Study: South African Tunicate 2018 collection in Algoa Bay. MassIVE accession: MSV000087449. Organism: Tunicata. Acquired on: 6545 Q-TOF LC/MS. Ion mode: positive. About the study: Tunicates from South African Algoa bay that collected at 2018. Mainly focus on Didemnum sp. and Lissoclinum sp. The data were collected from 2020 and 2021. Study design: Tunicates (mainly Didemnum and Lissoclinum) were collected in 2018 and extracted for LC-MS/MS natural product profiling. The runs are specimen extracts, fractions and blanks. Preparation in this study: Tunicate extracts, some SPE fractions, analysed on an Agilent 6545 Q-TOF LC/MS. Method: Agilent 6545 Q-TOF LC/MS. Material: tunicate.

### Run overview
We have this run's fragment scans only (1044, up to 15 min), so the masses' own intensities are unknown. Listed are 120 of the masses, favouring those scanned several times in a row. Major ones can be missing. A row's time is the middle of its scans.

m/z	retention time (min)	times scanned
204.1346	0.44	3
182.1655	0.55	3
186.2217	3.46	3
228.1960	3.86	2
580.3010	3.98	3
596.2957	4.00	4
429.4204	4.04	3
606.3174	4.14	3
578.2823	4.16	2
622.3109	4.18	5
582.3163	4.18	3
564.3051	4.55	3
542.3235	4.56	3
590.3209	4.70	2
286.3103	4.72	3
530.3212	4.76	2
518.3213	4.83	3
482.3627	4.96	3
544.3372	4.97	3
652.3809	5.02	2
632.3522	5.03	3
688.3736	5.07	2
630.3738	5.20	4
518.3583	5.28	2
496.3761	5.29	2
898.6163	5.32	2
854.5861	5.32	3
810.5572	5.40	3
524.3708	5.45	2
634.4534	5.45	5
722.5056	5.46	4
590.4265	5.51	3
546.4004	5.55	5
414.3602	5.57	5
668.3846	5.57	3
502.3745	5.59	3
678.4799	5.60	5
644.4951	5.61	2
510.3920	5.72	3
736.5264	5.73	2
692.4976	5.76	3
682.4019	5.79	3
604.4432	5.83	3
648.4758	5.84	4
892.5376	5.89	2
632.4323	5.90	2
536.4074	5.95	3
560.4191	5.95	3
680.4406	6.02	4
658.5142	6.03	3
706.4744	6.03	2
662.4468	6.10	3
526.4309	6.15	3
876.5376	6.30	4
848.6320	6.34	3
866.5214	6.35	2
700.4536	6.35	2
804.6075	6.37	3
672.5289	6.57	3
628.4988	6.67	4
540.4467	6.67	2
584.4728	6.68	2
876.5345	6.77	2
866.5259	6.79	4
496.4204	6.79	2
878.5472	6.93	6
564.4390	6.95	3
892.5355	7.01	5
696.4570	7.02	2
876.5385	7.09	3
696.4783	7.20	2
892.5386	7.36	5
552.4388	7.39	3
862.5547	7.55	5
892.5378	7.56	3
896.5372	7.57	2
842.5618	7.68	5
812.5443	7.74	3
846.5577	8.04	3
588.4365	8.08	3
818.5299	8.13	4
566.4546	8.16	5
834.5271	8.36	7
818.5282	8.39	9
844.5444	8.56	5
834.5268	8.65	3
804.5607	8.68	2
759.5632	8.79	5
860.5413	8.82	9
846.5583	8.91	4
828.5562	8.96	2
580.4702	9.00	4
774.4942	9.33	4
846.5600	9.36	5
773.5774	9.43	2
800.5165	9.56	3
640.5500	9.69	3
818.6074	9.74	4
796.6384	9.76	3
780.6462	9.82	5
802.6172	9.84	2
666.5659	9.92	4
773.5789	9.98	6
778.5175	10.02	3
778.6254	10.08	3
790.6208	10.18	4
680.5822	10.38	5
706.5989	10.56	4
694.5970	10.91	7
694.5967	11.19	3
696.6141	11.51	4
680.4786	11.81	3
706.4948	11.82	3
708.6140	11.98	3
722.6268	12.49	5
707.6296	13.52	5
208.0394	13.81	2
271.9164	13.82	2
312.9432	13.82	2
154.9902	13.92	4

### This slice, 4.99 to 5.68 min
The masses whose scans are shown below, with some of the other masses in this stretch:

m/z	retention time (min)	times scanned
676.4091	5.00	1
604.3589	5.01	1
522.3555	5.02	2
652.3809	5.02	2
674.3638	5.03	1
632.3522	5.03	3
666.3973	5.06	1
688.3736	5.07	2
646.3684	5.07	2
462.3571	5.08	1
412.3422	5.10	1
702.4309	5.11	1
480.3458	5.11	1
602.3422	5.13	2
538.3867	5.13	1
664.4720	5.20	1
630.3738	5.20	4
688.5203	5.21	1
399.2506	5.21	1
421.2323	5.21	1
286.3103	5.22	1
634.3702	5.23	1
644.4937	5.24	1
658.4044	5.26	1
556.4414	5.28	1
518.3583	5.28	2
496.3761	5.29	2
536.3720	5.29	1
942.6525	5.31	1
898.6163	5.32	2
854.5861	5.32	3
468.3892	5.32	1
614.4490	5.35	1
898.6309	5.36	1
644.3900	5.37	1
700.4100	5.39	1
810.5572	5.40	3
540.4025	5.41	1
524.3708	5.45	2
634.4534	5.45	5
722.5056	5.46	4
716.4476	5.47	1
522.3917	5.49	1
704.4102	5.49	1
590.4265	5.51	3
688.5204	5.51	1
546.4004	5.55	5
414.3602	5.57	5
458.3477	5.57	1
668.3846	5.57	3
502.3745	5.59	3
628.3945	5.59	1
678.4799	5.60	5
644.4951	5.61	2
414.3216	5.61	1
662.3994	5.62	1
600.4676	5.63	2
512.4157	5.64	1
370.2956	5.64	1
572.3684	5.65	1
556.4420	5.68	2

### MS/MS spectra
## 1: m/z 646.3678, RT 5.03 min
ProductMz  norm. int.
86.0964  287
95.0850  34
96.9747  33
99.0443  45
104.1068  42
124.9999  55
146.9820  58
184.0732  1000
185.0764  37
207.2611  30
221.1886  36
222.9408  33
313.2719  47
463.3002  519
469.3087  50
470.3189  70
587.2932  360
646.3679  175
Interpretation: Best ion formula, uncertain: C30H58NNaO10P+. Confidence 0.65.
Annotated peaks:
86.0964 = C5H12N+
99.0443 = C5H7O2+
104.1068 = C5H14NO+
146.9820 = C2H5NaO4P+
469.3087 = C26H46O5P+
587.2932 = C27H49NaO10P+
646.3679 = precursor

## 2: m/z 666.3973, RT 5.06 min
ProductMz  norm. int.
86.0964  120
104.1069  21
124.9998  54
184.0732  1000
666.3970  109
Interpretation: Probably PC 24:2;O3, C32H60NO11P, as [M+H]+. Confidence 0.79.
Annotated peaks:
86.0964 = C5H12N+
124.9998 = C2H6O4P+
666.3970 = precursor

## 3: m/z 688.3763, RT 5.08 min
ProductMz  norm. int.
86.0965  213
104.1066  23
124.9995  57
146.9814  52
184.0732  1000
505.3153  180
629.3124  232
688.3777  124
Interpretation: Best ion formula, uncertain: C32H60NNaO11P+. Another ion of the same compound would help confirm this. Confidence 0.80.
Annotated peaks:
86.0965 = C5H12N+
146.9814 = C2H5NaO4P+
688.3777 = precursor

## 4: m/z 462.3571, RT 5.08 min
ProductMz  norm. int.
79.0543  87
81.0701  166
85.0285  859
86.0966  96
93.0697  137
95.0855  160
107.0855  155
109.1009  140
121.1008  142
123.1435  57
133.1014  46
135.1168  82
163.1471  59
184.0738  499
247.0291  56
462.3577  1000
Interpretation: Low-mass fragments fit 135.1168 C10H15+, 133.1014 C10H13+, 121.1008 C9H13+, 109.1009 C8H13+, 107.0855 C8H11+, 95.0855 C7H11+, 93.0697 C7H9+, 86.0966 C5H12N+, 85.0285 C4H5O2+, 81.0701 C6H9+, 79.0543 C6H7+. No confident formula. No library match.

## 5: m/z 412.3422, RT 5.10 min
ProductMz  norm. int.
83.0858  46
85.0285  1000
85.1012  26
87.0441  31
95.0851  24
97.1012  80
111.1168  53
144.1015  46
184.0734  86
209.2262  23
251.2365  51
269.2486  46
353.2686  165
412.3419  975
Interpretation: acylcarnitine; CAR 17:1; C24H45NO4; [M+H]+.
Annotated peaks:
83.0858 = C6H11+
85.0285 = C4H5O2+
97.1012 = C7H13+
111.1168 = C8H15+
144.1015 = C7H14NO2+
251.2365 = C17H31O+
353.2686 = C21H37O4+
412.3419 = precursor

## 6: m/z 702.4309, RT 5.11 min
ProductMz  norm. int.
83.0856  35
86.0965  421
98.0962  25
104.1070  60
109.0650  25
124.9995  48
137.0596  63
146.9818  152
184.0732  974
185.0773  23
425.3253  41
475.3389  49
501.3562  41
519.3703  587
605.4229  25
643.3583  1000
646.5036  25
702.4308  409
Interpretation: Composition C34H66NNaO10P+; not identified further. Confidence 0.98. Class: Glycerophospholipids.
Annotated peaks:
86.0965 = C5H12N+
104.1070 = C5H14NO+
137.0596 = C8H9O2+
146.9818 = C2H5NaO4P+
475.3389 = C27H48NaO5+
643.3583 = C31H57NaO10P+
702.4308 = precursor

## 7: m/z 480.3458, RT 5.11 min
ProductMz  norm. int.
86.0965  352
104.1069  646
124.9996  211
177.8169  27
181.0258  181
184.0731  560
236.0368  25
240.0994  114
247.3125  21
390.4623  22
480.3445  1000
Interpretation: Likely formula C24H50NO6P ([M+H]+, ion C24H51NO6P+). Confidence 0.98. Class: Glycerophospholipids.
Annotated peaks:
86.0965 = C5H12N+
104.1069 = C5H14NO+
124.9996 = C2H6O4P+
181.0258 = C5H10O5P+
240.0994 = C8H19NO5P+
480.3445 = precursor

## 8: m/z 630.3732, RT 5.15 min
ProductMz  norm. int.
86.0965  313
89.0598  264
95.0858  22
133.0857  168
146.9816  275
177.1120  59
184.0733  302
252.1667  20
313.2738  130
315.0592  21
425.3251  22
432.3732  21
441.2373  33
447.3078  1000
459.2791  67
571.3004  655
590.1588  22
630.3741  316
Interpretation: A weak lead: PC 22:1;O, C30H58NO9P, [M+Na]+. Confidence 0.62.
Annotated peaks:
86.0965 = C5H12N+
89.0598 = C4H9O2+
133.0857 = C6H13O3+
146.9816 = C2H5NaO4P+
177.1120 = C8H17O4+
313.2738 = C19H37O3+
447.3078 = C25H44NaO5+
571.3004 = C27H49NaO9P+
630.3741 = precursor

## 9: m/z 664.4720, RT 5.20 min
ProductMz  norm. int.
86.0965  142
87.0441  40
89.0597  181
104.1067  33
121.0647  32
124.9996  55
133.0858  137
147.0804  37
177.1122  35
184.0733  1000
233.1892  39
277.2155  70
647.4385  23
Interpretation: Low-mass fragments fit 133.0858 C6H13O3+, 89.0597 C4H9O2+, 86.0965 C5H12N+. No confident formula. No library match.

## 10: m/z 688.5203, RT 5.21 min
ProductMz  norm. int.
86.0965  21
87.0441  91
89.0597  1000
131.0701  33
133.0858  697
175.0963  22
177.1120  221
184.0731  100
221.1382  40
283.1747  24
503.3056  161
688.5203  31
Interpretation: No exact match. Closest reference: Polidocanol, CCCCCCCCCCCCOCCOCCOCCOCCOCCOCCOCCOCCOCCO ([M+NH4]+ 600.4681), shifted by +88.0524 (+C4H8O2). Likely C34H70O12, observed as [M+NH4]+. Treat the relationship as a lead only.
Annotated peaks:
87.0441 = C4H7O2+
89.0597 = C4H9O2+
131.0701 = C6H11O3+
133.0858 = C6H13O3+
175.0963 = C8H15O4+
177.1120 = C8H17O4+
221.1382 = C10H21O5+
283.1747 = C12H27O7+
503.3056 = C22H47O12+
688.5203 = precursor

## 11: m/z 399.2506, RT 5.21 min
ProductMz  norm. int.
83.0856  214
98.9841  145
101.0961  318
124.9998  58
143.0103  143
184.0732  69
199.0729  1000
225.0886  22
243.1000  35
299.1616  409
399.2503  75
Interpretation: Tri(butoxyethyl)phosphate, C18H39O7P, [M+H]+, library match (level 2). SMILES CCCCOCCOP(=O)(OCCOCCCC)OCCOCCCC.
Annotated peaks:
83.0856 = C6H11+
98.9841 = H4O4P+
101.0961 = C6H13O+ (piece *CCOCCCC)
124.9998 = C2H6O4P+
143.0103 = C2H8O5P+
199.0729 = C6H16O5P+
225.0886 = C8H18O5P+
243.1000 = C8H20O6P+
299.1616 = C12H28O6P+ (piece *OP(=O)(OCCOCCCC)OCCOCCCC)
399.2503 = precursor

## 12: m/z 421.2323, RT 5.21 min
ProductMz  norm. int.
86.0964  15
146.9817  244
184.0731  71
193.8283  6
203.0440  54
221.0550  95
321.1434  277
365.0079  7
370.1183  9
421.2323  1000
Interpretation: Elutes with scan 11, and together they fit one molecule, C18H39O7P, as [M+H]+ there and [M+Na]+ here. So this ion is probably C18H39NaO7P+.
Annotated peaks:
146.9817 = C2H5NaO4P+
203.0440 = C6H13NaO4P+
221.0550 = C6H15NaO5P+
321.1434 = C12H27NaO6P+
421.2323 = precursor
Ranked candidates for C18H39O7P [M+Na]+:
Tri(butoxyethyl)phosphate, CCCCOCCOP(=O)(OCCOCCCC)OCCOCCCC (0.17)
other (0.83)

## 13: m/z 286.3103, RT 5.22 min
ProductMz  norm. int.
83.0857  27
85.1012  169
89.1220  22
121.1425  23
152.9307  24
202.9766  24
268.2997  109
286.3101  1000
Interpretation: Likely formula C18H39NO ([M+H]+, ion C18H40NO+). Confidence 0.93.
Annotated peaks:
83.0857 = C6H11+
85.1012 = C6H13+
268.2997 = C18H38N+
286.3101 = precursor

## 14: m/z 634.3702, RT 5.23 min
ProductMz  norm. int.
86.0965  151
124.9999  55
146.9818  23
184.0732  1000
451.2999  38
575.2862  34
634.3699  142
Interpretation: Likely formula C31H56NO10P ([M+H]+, ion C31H57NO10P+). Confidence 0.72. Class: Glycerophospholipids.
Annotated peaks:
86.0965 = C5H12N+
124.9999 = C2H6O4P+
634.3699 = precursor

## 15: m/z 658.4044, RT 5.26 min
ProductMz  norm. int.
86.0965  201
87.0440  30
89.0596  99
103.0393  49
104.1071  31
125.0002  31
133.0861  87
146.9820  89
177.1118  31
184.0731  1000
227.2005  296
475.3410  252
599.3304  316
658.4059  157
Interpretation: Neutral losses: C3H9N to 599.3304. Low-mass fragments fit 133.0861 C6H13O3+, 89.0596 C4H9O2+, 86.0965 C5H12N+. Formula candidates: C34H57N3NaO8+ 0.21; C32H62NNaO9P+ 0.13. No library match.

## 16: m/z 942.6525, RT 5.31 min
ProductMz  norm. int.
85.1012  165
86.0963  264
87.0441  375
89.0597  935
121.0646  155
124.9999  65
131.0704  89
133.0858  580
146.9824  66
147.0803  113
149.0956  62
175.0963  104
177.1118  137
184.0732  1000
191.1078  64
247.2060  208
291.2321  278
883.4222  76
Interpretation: Low-mass fragments fit 133.0858 C6H13O3+, 131.0704 C6H11O3+, 121.0646 C8H9O+, 89.0597 C4H9O2+, 87.0441 C4H7O2+, 86.0963 C5H12N+, 85.1012 C6H13+. No confident formula. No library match.

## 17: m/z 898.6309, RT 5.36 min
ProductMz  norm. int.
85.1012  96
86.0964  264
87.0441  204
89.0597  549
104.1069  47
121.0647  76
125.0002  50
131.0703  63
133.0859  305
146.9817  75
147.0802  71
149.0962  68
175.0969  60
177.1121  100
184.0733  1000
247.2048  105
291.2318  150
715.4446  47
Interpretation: Low-mass fragments fit 149.0962 C10H13O+, 133.0859 C6H13O3+, 131.0703 C6H11O3+, 121.0647 C8H9O+, 89.0597 C4H9O2+, 87.0441 C4H7O2+, 86.0964 C5H12N+, 85.1012 C6H13+. No confident formula. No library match.

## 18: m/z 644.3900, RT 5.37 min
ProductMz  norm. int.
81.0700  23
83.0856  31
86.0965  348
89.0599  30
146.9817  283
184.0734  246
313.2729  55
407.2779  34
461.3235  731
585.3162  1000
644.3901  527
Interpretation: Composition C31H60NNaO9P+; not identified further. Confidence 1.00. Class: Glycerophospholipids.
Annotated peaks:
86.0965 = C5H12N+
146.9817 = C2H5NaO4P+
313.2729 = C19H37O3+
461.3235 = C26H46NaO5+
585.3162 = C28H51NaO9P+
644.3901 = precursor

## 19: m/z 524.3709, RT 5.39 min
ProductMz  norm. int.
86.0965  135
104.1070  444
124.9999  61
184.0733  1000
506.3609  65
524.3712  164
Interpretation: lysophosphatidylcholine; LPC 18:0; C26H54NO7P; [M+H]+.
Annotated peaks:
86.0965 = C5H12N+
104.1070 = C5H14NO+
124.9999 = C2H6O4P+
506.3609 = C26H53NO6P+
524.3712 = precursor

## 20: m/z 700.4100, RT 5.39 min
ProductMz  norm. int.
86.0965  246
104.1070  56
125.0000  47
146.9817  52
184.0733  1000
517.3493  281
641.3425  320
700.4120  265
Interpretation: Low-mass fragments fit 104.1070 C5H14NO+, 86.0965 C5H12N+. No confident formula. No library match.

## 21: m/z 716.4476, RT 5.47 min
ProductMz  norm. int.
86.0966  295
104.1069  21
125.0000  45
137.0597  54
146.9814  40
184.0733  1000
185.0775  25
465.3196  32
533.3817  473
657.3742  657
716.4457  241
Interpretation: Neutral losses: C3H9N to 657.3742. Low-mass fragments fit 86.0966 C5H12N+. No confident formula. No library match. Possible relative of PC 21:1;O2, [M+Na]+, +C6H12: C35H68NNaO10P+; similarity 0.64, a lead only.

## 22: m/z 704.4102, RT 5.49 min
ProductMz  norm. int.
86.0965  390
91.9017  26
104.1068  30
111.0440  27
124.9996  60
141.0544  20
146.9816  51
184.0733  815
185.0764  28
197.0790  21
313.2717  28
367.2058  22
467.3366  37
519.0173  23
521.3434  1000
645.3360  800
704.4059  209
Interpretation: A weak lead: PC 25:1;O3, C33H64NO11P, [M+Na]+. Confidence 0.58.
Annotated peaks:
86.0965 = C5H12N+
146.9816 = C2H5NaO4P+
521.3434 = C28H50NaO7+
645.3360 = C30H55NaO11P+
704.4059 = precursor

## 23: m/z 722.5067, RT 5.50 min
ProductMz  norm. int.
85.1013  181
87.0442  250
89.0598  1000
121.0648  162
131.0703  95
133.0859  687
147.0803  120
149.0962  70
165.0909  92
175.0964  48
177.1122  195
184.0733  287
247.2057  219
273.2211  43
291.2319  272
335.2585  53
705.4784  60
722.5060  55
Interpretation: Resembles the [M+NH4]+ spectrum of Nonoxynol-9 (CCCCCCCCCc1ccc(OCCOCCOCCOCCOCCOCCOCCOCCOCCO)cc1, m/z 634.4525); the precursor differs by +C4H8O2. So [M+NH4]+ of C37H68O12. The formula is firmer than the structure.
Annotated peaks:
85.1013 = C6H13+
87.0442 = C4H7O2+
89.0598 = C4H9O2+
121.0648 = C8H9O+
131.0703 = C6H11O3+
133.0859 = C6H13O3+
147.0803 = C10H11O+
149.0962 = C10H13O+
165.0909 = C10H13O2+
175.0964 = C8H15O4+
177.1122 = C8H17O4+
247.2057 = C17H27O+
273.2211 = C19H29O+
291.2319 = C19H31O2+
335.2585 = C21H35O3+
705.4784 = C37H69O12+
722.5060 = precursor

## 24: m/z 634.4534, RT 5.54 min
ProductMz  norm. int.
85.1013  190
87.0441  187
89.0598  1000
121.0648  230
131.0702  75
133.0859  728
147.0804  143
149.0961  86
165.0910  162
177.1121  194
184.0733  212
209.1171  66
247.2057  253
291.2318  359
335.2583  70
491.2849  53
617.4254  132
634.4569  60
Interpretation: Level 2: Nonoxynol-9 | C33H60O10 | [M+NH4]+ | CCCCCCCCCc1ccc(OCCOCCOCCOCCOCCOCCOCCOCCOCCO)cc1.
Annotated peaks:
85.1013 = C6H13+ (piece *CCCCCC)
87.0441 = C4H7O2+
89.0598 = C4H9O2+ (piece *CCOCCO)
121.0648 = C8H9O+
131.0702 = C6H11O3+
133.0859 = C6H13O3+ (piece *CCOCCOCCO)
147.0804 = C10H11O+
149.0961 = C10H13O+
165.0910 = C10H13O2+
177.1121 = C8H17O4+ (piece *CCOCCOCCOCCO)
209.1171 = C12H17O3+
247.2057 = C17H27O+ (piece *CCOc1ccc(CCCCCCCCC)cc1)
291.2318 = C19H31O2+ (piece *CCOCCOc1ccc(CCCCCCCCC)cc1)
335.2583 = C21H35O3+ (piece *CCOCCOCCOc1ccc(CCCCCCCCC)cc1)
491.2849 = C24H43O10+ (piece *c1ccc(OCCOCCOCCOCCOCCOCCOCCOCCOCCO)cc1)
617.4254 = C33H61O10+
634.4569 = precursor

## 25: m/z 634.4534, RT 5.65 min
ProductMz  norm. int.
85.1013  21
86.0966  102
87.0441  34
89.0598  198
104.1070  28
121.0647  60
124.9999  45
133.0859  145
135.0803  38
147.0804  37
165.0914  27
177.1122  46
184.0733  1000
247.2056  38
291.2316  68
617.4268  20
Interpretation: Low-mass fragments fit 133.0859 C6H13O3+, 121.0647 C8H9O+, 89.0598 C4H9O2+, 86.0966 C5H12N+. No confident formula. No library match.

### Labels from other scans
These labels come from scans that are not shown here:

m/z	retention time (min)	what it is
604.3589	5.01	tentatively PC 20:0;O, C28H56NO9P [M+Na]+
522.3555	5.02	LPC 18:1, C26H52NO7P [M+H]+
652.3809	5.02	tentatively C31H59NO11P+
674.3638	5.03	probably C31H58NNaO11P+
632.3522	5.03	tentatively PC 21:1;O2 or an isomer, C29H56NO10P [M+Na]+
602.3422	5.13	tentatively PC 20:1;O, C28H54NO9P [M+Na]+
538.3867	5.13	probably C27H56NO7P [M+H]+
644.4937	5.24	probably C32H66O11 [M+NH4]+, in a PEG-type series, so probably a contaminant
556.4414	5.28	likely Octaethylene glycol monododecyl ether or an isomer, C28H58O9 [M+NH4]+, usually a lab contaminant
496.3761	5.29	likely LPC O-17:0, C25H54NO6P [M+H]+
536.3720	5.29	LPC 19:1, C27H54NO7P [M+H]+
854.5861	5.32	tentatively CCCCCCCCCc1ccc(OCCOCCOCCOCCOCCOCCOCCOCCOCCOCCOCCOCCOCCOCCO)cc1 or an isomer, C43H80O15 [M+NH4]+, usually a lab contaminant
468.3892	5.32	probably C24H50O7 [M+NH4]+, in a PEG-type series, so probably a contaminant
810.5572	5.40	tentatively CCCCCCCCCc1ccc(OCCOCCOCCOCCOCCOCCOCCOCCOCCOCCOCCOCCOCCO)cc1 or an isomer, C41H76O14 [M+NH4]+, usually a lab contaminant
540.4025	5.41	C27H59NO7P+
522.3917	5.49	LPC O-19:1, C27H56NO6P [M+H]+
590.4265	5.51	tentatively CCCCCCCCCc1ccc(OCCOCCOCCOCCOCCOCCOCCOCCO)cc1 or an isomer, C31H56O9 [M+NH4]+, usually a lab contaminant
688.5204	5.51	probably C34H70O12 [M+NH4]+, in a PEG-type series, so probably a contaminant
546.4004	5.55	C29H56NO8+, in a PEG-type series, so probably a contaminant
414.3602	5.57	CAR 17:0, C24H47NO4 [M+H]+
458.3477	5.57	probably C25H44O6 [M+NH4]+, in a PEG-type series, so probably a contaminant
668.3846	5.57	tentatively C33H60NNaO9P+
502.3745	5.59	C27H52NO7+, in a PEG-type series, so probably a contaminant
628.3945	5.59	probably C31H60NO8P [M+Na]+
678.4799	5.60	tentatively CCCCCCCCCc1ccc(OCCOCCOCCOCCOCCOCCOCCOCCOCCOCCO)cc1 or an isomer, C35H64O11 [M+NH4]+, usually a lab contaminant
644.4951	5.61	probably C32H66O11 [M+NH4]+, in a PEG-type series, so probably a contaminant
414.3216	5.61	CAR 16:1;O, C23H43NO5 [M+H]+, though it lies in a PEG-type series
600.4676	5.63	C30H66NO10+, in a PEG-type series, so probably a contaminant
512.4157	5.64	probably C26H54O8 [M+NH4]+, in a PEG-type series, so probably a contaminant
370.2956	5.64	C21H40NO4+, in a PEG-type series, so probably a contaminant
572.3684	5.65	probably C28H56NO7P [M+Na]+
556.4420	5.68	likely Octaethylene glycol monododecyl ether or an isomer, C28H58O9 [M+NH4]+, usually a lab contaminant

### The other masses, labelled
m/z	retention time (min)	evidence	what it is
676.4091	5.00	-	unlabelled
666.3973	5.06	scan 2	likely PC 24:2;O3, C32H60NO11P [M+H]+
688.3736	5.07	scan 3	tentatively C32H60NNaO11P+
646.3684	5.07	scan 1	tentatively C30H58NNaO10P+
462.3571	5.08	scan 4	unlabelled
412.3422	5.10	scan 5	CAR 17:1, C24H45NO4 [M+H]+
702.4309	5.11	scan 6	C34H66NNaO10P+
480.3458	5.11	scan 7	probably C24H50NO6P [M+H]+
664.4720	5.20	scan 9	unlabelled
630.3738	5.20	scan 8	tentatively PC 22:1;O, C30H58NO9P [M+Na]+
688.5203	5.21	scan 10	probably C34H70O12 [M+NH4]+, in a PEG-type series, so probably a contaminant
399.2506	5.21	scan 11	putatively Tri(butoxyethyl)phosphate, C18H39O7P [M+H]+, usually a lab contaminant
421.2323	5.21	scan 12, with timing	probably [M+Na]+ of the molecule that gives 399.2506 (putatively Tri(butoxyethyl)phosphate), usually a lab contaminant
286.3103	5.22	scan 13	probably C18H39NO [M+H]+
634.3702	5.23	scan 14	probably C31H56NO10P [M+H]+
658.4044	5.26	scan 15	unlabelled
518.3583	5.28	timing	probably [M+Na]+ of the molecule that gives 496.3761 (likely LPC O-17:0)
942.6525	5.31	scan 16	unlabelled
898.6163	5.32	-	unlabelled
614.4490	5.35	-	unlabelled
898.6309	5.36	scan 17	unlabelled
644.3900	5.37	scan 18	C31H60NNaO9P+
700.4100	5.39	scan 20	unlabelled
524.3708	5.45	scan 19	LPC 18:0, C26H54NO7P [M+H]+
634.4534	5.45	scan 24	putatively Nonoxynol-9, C33H60O10 [M+NH4]+, usually a lab contaminant
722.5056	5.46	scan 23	probably C37H68O12 [M+NH4]+, in a PEG-type series, so probably a contaminant
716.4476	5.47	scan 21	unlabelled
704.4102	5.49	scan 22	tentatively PC 25:1;O3, C33H64NO11P [M+Na]+
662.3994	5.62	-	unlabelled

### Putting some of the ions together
- At 5.21 min, 2 masses probably come from one molecule, putatively Tri(butoxyethyl)phosphate (C18H39O7P), usually a lab contaminant: 399.2506 [M+H]+ and 421.2323 [M+Na]+.
- At 5.29 min, 2 masses probably come from one molecule, likely LPC O-17:0 (C25H54NO6P): 496.3761 [M+H]+ and 518.3583 [M+Na]+.